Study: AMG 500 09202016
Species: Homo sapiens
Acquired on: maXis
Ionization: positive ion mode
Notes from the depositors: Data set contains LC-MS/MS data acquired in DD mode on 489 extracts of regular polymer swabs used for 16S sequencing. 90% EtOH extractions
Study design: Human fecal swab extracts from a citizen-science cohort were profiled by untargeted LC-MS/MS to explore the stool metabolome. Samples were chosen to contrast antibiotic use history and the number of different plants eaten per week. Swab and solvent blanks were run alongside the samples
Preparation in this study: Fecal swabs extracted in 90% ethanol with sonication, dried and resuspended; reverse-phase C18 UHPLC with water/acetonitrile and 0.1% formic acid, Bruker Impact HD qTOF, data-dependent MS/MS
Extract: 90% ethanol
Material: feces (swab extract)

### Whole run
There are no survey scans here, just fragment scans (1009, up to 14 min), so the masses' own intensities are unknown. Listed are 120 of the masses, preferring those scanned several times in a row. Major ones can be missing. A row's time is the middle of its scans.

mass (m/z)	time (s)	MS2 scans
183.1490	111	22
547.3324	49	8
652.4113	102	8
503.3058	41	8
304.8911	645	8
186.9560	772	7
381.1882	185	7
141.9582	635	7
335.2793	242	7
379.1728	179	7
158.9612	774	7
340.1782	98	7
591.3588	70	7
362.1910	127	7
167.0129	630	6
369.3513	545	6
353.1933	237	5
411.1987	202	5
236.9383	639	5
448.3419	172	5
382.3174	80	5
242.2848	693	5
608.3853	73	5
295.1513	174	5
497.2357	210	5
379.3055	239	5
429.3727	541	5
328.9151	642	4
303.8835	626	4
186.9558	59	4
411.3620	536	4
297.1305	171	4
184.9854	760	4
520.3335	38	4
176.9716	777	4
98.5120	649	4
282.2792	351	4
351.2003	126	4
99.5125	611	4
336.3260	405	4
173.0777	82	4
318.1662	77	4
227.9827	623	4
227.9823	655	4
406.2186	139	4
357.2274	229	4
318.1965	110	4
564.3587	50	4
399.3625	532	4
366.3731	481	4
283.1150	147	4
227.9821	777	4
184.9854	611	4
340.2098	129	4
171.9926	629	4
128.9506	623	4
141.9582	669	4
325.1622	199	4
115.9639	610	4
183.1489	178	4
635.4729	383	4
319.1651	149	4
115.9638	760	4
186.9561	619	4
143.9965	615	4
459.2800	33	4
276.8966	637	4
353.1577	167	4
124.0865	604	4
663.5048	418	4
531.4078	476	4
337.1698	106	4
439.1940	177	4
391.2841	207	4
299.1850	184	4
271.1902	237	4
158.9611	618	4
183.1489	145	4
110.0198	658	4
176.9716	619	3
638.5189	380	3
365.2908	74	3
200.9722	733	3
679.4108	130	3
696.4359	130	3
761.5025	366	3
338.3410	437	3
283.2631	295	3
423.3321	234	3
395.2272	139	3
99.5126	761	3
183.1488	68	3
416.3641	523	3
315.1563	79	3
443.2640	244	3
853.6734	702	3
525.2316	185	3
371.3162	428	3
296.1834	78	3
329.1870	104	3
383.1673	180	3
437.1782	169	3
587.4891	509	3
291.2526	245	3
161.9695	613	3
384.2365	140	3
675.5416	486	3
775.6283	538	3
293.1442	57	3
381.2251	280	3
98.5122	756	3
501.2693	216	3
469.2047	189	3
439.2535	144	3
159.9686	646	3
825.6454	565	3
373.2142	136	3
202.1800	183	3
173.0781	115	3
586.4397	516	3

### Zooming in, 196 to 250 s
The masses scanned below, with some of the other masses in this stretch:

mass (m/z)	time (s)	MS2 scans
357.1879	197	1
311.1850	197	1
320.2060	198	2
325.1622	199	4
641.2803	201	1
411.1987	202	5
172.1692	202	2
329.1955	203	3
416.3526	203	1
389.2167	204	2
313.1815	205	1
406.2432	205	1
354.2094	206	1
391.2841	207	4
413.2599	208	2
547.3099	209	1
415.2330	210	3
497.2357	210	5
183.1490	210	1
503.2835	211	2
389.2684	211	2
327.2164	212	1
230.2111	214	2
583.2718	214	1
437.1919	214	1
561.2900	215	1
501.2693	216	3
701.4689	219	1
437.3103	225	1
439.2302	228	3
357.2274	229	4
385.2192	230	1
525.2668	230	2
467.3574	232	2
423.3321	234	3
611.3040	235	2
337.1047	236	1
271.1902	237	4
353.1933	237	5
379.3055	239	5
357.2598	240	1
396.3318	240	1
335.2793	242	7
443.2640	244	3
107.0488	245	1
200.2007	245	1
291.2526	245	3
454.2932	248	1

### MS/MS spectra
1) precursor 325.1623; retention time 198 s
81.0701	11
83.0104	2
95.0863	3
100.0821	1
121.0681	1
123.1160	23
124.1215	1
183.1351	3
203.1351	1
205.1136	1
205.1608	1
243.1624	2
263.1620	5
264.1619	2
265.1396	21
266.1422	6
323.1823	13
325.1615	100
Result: Ion C15H26NaO6+, likely [M+Na]+ of C15H26O6; structure open. Estimated probability 0.97.
Possible structures for C15H26O6 [M+Na]+ (probability): 2,2-bis(acetyloxymethyl)heptyl acetate, CCCCCC(COC(C)=O)(COC(C)=O)COC(C)=O: 0.08; (3,6-diacetyloxy-2,4-dimethylheptyl) acetate, CC(=O)OCC(C)C(OC(C)=O)C(C)CC(C)OC(C)=O: 0.08; not listed: 0.84
Peaks: 325.1615: C15H26NaO6+ (precursor); 265.1396: C13H22NaO4+ (C2H4O2 lost); 263.1620: C14H24NaO3+ (CH2O3 lost); 183.1351: C9H20NaO2+; 123.1160: C9H15+; 83.0104: C2H4NaO2+; 81.0701: C6H9+

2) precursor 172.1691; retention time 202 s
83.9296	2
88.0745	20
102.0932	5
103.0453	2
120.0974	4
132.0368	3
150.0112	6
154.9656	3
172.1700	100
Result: Ion C10H22NO+, likely [M+H]+ of C10H21NO; structure open.

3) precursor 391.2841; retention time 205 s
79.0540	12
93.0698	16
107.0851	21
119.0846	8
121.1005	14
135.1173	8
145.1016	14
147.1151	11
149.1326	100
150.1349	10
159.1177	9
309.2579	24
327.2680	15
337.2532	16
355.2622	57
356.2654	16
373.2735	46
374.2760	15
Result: Ion C24H39O4+, likely [M+H]+ of C24H38O4; structure open. Estimated probability 0.95.
Possible structures for C24H38O4 [M+H]+ (probability): 12-Ketolithocholic acid, CC(CCC(=O)O)C1CCC2C3CCC4CC(O)CCC4(C)C3CC(=O)C12C: 0.21; 3beta-Hydroxy-11-oxo-5beta-cholan-24-oic Acid, CC(CCC(=O)O)C1CCC2C3CCC4CC(O)CCC4(C)C3C(=O)CC12C: 0.06; 3a,7k-chenodeoxy-cholic-acid, CC(CCC(=O)O)C1CCC2C3C(=O)CC4CC(O)CCC4(C)C3CCC12C: 0.06; 7beta-Hydroxy-12-oxo-5beta-cholan-24-oic Acid, CC(CCC(=O)O)C1CCC2C3C(O)CC4CCCCC4(C)C3CC(=O)C12C: 0.03; not listed: 0.64
Peaks: 373.2735: C24H37O3+ (H2O lost); 355.2622: C24H35O2+ (2 H2O lost); 337.2532: C24H33O+ (3 H2O lost); 327.2680: C23H35O+ (CH2O2 + H2O lost); 309.2579: C23H33+; 149.1326: C11H17+; 145.1016: C11H13+; 135.1173: C10H15+; 121.1005: C9H13+; 119.0846: C9H11+; 107.0851: C8H11+; 93.0698: C7H9+; 79.0540: C6H7+

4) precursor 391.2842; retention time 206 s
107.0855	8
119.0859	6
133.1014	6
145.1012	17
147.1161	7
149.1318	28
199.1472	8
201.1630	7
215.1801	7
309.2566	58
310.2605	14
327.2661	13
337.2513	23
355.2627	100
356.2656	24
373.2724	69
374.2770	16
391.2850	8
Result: Neutral formula C24H38O4 ([M+H]+); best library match 12-Ketolithocholic acid, SMILES CC(CCC(=O)O)C1CCC2C3CCC4CC(O)CCC4(C)C3CC(=O)C12C.
Peaks: 391.2850: C24H39O4+ (precursor); 373.2724: C24H37O3+ (H2O lost); 355.2627: C24H35O2+ (2 H2O lost); 337.2513: C24H33O+ (3 H2O lost); 327.2661: C23H35O+ (CH2O2 + H2O lost); 309.2566: C23H33+; 201.1630: C15H21+; 199.1472: C15H19+; 149.1318: C11H17+; 147.1161: C11H15+; 145.1012: C11H13+; 133.1014: C10H13+; 119.0859: C9H11+; 107.0855: C8H11+

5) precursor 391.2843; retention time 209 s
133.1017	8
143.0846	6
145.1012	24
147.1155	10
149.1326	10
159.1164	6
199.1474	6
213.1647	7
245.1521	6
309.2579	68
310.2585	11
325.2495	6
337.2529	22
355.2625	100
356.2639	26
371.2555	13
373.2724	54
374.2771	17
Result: [M+H]+ of C24H38O4. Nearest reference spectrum 12-Ketolithocholic acid, CC(CCC(=O)O)C1CCC2C3CCC4CC(O)CCC4(C)C3CC(=O)C12C; the fit is partial, so an isomer is as likely.
Peaks: 373.2724: C24H37O3+ (H2O lost); 355.2625: C24H35O2+ (2 H2O lost); 337.2529: C24H33O+ (3 H2O lost); 309.2579: C23H33+; 245.1521: C16H21O2+; 199.1474: C15H19+; 159.1164: C12H15+; 149.1326: C11H17+; 147.1155: C11H15+; 145.1012: C11H13+; 133.1017: C10H13+

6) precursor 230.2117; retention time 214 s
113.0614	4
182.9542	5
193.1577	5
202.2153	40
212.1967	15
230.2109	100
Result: Ion formula C13H28NO2+; adduct and structure open. Estimated probability 0.95.
Possible structures for C13H27NO2 [M+H]+ (probability): 12-(methylamino)dodecanoic acid, CNCCCCCCCCCCCC(=O)O: 0.06; 11-(ethylamino)undecanoic acid, CCNCCCCCCCCCCC(=O)O: 0.03; not listed: 0.91
Peaks: 230.2109: C13H28NO2+ (precursor); 202.2153: C12H28NO+ (CO lost)

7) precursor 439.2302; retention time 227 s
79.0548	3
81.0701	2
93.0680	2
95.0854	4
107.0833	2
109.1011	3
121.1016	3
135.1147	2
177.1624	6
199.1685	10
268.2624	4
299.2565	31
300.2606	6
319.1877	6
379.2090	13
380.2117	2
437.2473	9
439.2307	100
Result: Ion C21H36NaO8+, likely [M+Na]+ of C21H36O8; structure open. Estimated probability 0.97.
Peaks: 439.2307: C21H36NaO8+ (precursor); 379.2090: C19H32NaO6+ (C2H4O2 lost); 319.1877: C17H28NaO4+; 299.2565: C18H35O3+; 199.1685: C12H23O2+; 177.1624: C13H21+; 121.1016: C9H13+; 109.1011: C8H13+; 95.0854: C7H11+; 81.0701: C6H9+; 79.0548: C6H7+

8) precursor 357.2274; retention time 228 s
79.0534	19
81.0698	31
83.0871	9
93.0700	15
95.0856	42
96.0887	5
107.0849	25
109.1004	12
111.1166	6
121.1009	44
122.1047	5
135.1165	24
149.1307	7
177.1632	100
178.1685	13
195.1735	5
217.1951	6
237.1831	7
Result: Ion C19H33O6+, likely [M+H]+ of C19H32O6; structure open. Estimated probability 0.97.
Peaks: 217.1951: C16H25+; 195.1735: C13H23O+; 177.1632: C13H21+; 135.1165: C10H15+; 121.1009: C9H13+; 111.1166: C8H15+; 109.1004: C8H13+; 107.0849: C8H11+; 95.0856: C7H11+; 93.0700: C7H9+; 81.0698: C6H9+; 79.0534: C6H7+

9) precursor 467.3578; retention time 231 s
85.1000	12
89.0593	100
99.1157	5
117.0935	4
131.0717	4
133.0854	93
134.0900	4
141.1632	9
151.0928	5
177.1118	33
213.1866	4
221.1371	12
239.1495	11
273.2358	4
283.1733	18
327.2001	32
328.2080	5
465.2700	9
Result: Ion C24H51O8+, likely [M+H]+ of C24H50O8; structure open. Estimated probability 0.94. Likely class: Organooxygen compounds.
Possible structures for C24H50O8 [M+H]+ (probability): CCCCCCCCCCOCCOCCOCCOCCOCCOCCOCCO: 0.47; not listed: 0.53
Peaks: 327.2001: C14H31O8+; 283.1733: C12H27O7+; 221.1371: C10H21O5+; 177.1118: C8H17O4+; 141.1632: C10H21+; 133.0854: C6H13O3+; 99.1157: C7H15+; 89.0593: C4H9O2+; 85.1000: C6H13+

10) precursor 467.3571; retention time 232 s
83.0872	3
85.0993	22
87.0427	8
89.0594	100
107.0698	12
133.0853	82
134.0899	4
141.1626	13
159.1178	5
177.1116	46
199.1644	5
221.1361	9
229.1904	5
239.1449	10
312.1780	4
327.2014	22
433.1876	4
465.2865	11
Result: Best ion formula, uncertain: C24H51O8+. A better scan would help confirm this. Estimated probability 0.81.
Possible structures for C24H50O8 [M+H]+ (probability): CCCCCCCCCCOCCOCCOCCOCCOCCOCCOCCO: 0.22; OCCOCCOCCOCCCCCCCCCCCCOCCOCCOCCO: 0.10; CCCCCCCCCCC(O)COCCOCCOCCOCCOCCOCCO: 0.04; not listed: 0.64
Peaks: 327.2014: C14H31O8+; 177.1116: C8H17O4+; 141.1626: C10H21+; 133.0853: C6H13O3+; 107.0698: C4H11O3+; 89.0594: C4H9O2+

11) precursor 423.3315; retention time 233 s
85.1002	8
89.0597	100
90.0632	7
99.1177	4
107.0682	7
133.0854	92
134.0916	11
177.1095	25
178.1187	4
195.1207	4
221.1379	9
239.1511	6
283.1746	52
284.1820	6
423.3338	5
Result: [M+H]+ of C22H46O7; a weak lead is CCCCCCCCCCOCCOCCOCCOCCOCCOCCO or something close to it. Estimated probability 0.61.
Peaks: 423.3338: C22H47O7+ (precursor); 283.1746: C12H27O7+; 221.1379: C10H21O5+; 133.0854: C6H13O3+; 89.0597: C4H9O2+; 85.1002: C6H13+

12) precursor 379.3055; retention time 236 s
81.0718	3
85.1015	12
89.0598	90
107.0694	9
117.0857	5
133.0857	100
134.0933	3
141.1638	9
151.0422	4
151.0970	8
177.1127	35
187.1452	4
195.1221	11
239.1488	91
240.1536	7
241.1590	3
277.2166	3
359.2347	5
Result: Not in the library, but it fragments like Laureth-5 (CCCCCCCCCCCCOCCOCCOCCOCCOCCO) offset by -28.0313 = -C2H4. That gives C20H42O6 ([M+H]+). Likely change: C2H4 fewer (chain two carbons shorter). Treat the relationship as a lead only.
Peaks: 239.1488: C10H23O6+; 195.1221: C8H19O5+; 177.1127: C8H17O4+; 151.0970: C6H15O4+; 141.1638: C10H21+; 133.0857: C6H13O3+; 89.0598: C4H9O2+; 85.1015: C6H13+

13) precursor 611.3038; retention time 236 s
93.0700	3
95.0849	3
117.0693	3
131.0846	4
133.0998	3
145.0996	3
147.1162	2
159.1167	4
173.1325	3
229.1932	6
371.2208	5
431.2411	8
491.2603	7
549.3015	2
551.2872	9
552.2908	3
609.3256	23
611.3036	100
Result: Mass differences fit C6H12O6 to 431.2411. Fragments with one fitting formula: 173.1325 C13H17+, 159.1167 C12H15+, 147.1162 C11H15+, 131.0846 C10H11+, 117.0693 C9H9+, 95.0849 C7H11+, 93.0700 C7H9+.

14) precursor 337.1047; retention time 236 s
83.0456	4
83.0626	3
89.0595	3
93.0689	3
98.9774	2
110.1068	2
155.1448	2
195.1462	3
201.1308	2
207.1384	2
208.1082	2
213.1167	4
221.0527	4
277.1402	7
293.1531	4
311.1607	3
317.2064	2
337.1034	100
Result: Best ion formula, uncertain: C18H18NaO5+. A better scan would help confirm this.

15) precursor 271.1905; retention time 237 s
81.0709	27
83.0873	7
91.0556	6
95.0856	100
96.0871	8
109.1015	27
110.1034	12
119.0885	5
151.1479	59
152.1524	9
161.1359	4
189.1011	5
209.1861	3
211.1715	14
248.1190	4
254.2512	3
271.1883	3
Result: Ion C15H27O4+, likely [M+H]+ of C15H26O4; structure open. A better scan would help confirm this. Estimated probability 0.88.
Peaks: 271.1883: C15H27O4+ (precursor); 151.1479: C11H19+; 109.1015: C8H13+; 95.0856: C7H11+

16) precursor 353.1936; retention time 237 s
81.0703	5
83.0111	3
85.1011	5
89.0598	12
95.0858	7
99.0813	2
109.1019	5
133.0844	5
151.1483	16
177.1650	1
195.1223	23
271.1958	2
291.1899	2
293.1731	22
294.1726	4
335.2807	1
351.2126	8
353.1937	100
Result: Ion C17H30NaO6+, likely [M+Na]+ of C17H30O6; structure open. Estimated probability 0.98.
Possible structures for C17H30O6 [M+Na]+ (probability): CCCCCCCCC(OC(C)=O)C(COC(C)=O)OC(C)=O (in silico): 0.05; 2,2-bis(acetyloxymethyl)nonyl acetate, CCCCCCCC(COC(C)=O)(COC(C)=O)COC(C)=O: 0.05; not listed: 0.90
Peaks: 353.1937: C17H30NaO6+ (precursor); 293.1731: C17H25O4+; 195.1223: C8H19O5+; 151.1483: C11H19+; 109.1019: C8H13+; 95.0858: C7H11+; 89.0598: C4H9O2+; 85.1011: C6H13+; 83.0111: C2H4NaO2+; 81.0703: C6H9+

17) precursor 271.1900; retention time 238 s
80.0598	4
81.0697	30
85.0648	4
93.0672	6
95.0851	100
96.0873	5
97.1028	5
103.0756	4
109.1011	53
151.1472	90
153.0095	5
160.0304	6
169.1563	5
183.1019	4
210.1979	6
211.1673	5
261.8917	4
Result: Ion C15H27O4+, likely [M+H]+ of C15H26O4; structure open. Estimated probability 0.92.
Possible structures for C15H26O4 [M+H]+ (probability): [(Z)-2-acetyloxyundec-5-enyl] acetate, CCCCCC=CCCC(COC(C)=O)OC(C)=O: 0.08; CC(=O)OCCC1C(C)(C)CCCC1(C)OC(C)=O: 0.04; CCCCCC=CCC(CCOC(C)=O)OC(C)=O (in silico): 0.03; not listed: 0.85
Peaks: 183.1019: C10H15O3+ (C5H12O lost); 151.1472: C11H19+; 109.1011: C8H13+; 95.0851: C7H11+; 85.0648: C5H9O+; 81.0697: C6H9+

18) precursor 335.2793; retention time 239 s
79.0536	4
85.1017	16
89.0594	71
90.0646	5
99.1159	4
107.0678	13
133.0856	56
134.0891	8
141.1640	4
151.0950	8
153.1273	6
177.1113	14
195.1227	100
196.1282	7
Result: [M+H]+ of C18H38O5; a weak lead is 2-[2-[2-(2-decoxyethoxy)ethoxy]ethoxy]ethanol, CCCCCCCCCCOCCOCCOCCOCCO or something close to it. Estimated probability 0.55.
Peaks: 195.1227: C8H19O5+; 153.1273: C10H17O+; 141.1640: C10H21+; 99.1159: C7H15+; 85.1017: C6H13+; 79.0536: C6H7+

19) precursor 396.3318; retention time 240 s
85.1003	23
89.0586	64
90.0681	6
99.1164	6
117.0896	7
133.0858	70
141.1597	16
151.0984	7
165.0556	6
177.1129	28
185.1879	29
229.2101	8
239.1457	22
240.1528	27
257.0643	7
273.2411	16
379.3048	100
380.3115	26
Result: Comes out with scan 12, and together they fit one molecule, C20H42O6, as [M+H]+ there and [M+NH4]+ here. [M+NH4]+ of C20H42O6; a weak lead is 2-[2-[2-[2-(2-decoxyethoxy)ethoxy]ethoxy]ethoxy]ethanol, CCCCCCCCCCOCCOCCOCCOCCOCCO or something close to it. A better scan would help confirm this. Estimated probability 0.52.
Peaks: 379.3048: C20H43O6+ (NH3 lost); 133.0858: C6H13O3+; 99.1164: C7H15+; 89.0586: C4H9O2+; 85.1003: C6H13+

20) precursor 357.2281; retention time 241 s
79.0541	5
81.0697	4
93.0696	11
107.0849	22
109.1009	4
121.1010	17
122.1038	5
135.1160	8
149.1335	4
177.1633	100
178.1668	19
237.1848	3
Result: Ion C19H33O6+, likely [M+H]+ of C19H32O6; structure open. Estimated probability 0.93.
Peaks: 177.1633: C13H21+; 135.1160: C10H15+; 121.1010: C9H13+; 107.0849: C8H11+; 93.0696: C7H9+; 81.0697: C6H9+; 79.0541: C6H7+

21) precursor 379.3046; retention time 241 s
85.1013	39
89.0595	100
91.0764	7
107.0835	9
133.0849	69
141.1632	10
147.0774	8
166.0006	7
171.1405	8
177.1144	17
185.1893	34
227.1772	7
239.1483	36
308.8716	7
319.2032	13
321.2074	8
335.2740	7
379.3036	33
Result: Appears at about the same time as scan 19, and together they fit one molecule, C20H42O6, as [M+NH4]+ there and [M+H]+ here. So this ion is probably C20H43O6+.
Possible structures for C20H42O6 [M+H]+ (probability): 2-[2-[2-[2-(2-decoxyethoxy)ethoxy]ethoxy]ethoxy]ethanol, CCCCCCCCCCOCCOCCOCCOCCOCCO: 0.39; CC(C)CCCCCCCOCCOCCOCCOCCOCCO: 0.09; CCCCCCC(C)CCOCCOCCOCCOCCOCCO: 0.06; CCCC(C)CCCCCOCCOCCOCCOCCOCCO: 0.05; CCC(CC)CCCCCOCCOCCOCCOCCOCCO: 0.04; not listed: 0.37
Peaks: 379.3036: C20H43O6+ (precursor); 239.1483: C10H23O6+; 185.1893: C12H25O+; 141.1632: C10H21+; 133.0849: C6H13O3+; 89.0595: C4H9O2+; 85.1013: C6H13+

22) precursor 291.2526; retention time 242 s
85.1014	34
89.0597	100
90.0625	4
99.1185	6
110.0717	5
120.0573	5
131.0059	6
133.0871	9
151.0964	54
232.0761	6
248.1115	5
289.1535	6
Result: Ion C16H35O4+, likely [M+H]+ of C16H34O4; structure open. Estimated probability 0.97. Likely class: Organooxygen compounds.
Peaks: 151.0964: C6H15O4+; 85.1014: C6H13+

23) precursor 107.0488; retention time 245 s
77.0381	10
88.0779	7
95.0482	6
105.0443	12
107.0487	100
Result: Ion formula C7H7O+; adduct and structure open.

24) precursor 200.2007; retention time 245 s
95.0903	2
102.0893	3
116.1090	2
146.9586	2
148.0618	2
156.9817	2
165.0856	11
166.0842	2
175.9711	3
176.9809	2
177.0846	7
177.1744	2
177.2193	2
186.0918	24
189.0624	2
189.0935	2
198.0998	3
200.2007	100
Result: Ion formula C12H26NO+; adduct and structure open.

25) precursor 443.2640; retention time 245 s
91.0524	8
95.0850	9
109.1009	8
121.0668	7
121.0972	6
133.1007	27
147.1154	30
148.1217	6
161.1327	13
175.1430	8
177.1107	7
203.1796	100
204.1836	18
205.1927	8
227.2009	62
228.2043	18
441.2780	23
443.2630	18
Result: Best ion formula, uncertain: C23H39O8+. Estimated probability 0.80.
Peaks: 443.2630: C23H39O8+ (precursor); 227.2009: C14H27O2+; 203.1796: C15H23+; 177.1107: C8H17O4+; 161.1327: C12H17+; 133.1007: C10H13+; 109.1009: C8H13+; 95.0850: C7H11+

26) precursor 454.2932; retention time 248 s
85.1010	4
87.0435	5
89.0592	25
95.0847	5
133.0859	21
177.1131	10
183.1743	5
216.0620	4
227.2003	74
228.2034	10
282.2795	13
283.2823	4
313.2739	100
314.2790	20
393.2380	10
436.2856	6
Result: Fragments are those of a lysophosphatidylethanolamine. Mass fits LPE 16:0, C21H44NO7P, as [M+H]+.
Peaks: 393.2380: C19H38O6P+ (C2H7NO lost); 313.2739: C19H37O3+; 282.2795: C18H36NO+; 227.2003: C14H27O2+; 183.1743: C12H23O+; 133.0859: C6H13O3+; 95.0847: C7H11+; 89.0592: C4H9O2+; 87.0435: C4H7O2+; 85.1010: C6H13+

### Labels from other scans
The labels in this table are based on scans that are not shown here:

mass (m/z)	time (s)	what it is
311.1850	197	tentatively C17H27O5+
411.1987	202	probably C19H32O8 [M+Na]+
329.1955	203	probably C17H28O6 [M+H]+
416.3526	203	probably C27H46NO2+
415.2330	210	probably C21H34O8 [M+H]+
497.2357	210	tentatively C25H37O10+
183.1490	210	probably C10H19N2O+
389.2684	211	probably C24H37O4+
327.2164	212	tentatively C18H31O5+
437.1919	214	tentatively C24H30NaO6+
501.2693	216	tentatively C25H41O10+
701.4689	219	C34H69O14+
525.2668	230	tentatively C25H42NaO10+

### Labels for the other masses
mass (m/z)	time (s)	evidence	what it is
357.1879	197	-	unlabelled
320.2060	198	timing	probably [M+NH4]+ of the molecule that gives 325.1622 (C15H26O6)
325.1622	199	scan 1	probably C15H26O6 [M+Na]+
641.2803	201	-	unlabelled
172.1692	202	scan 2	probably C10H21NO [M+H]+
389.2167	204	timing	probably [M+H]+ of the molecule that gives 411.1987 (C19H32O8)
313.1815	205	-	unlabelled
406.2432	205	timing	probably [M+NH4]+ of the molecule that gives 411.1987 (C19H32O8)
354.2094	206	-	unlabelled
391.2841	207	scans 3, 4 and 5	putatively 12-Ketolithocholic acid, C24H38O4 [M+H]+
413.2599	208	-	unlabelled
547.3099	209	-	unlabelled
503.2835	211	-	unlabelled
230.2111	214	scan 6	C13H28NO2+
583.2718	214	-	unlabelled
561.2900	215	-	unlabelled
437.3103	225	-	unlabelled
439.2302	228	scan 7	probably C21H36O8 [M+Na]+
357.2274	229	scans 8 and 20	probably C19H32O6 [M+H]+
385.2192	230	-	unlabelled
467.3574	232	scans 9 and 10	probably C24H50O8 [M+H]+, in a PEG-type series, so probably a contaminant
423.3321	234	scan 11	tentatively CCCCCCCCCCOCCOCCOCCOCCOCCOCCO or an isomer, C22H46O7 [M+H]+, usually a lab contaminant
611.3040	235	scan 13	unlabelled
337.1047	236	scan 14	tentatively C18H18NaO5+
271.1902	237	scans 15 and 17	probably C15H26O4 [M+H]+
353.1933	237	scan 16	probably C17H30O6 [M+Na]+
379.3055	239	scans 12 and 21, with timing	probably [M+H]+ of the molecule that gives 396.3318 (C20H42O6), usually a lab contaminant
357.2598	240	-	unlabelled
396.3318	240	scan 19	tentatively 2-[2-[2-[2-(2-decoxyethoxy)ethoxy]ethoxy]ethoxy]ethanol or an isomer, C20H42O6 [M+NH4]+, usually a lab contaminant
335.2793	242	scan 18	tentatively 2-[2-[2-(2-decoxyethoxy)ethoxy]ethoxy]ethanol or an isomer, C18H38O5 [M+H]+, usually a lab contaminant
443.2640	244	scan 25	tentatively C23H39O8+
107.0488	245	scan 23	probably C7H7O+
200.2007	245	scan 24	probably C12H26NO+
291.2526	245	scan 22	probably C16H34O4 [M+H]+, in a PEG-type series, so probably a contaminant
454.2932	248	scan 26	LPE 16:0, C21H44NO7P [M+H]+

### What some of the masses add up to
- At 199 s, 2 masses probably come from one molecule, C15H26O6: 325.1622 [M+Na]+ and 320.2060 [M+NH4]+.
- At 202 s, 3 masses probably come from one molecule, C19H32O8: 411.1987 [M+Na]+, 389.2167 [M+H]+ and 406.2432 [M+NH4]+.
- At 240 s, 2 masses probably come from one molecule, tentatively 2-[2-[2-[2-(2-decoxyethoxy)ethoxy]ethoxy]ethoxy]ethanol or an isomer (C20H42O6), usually a lab contaminant: 396.3318 [M+NH4]+ and 379.3055 [M+H]+.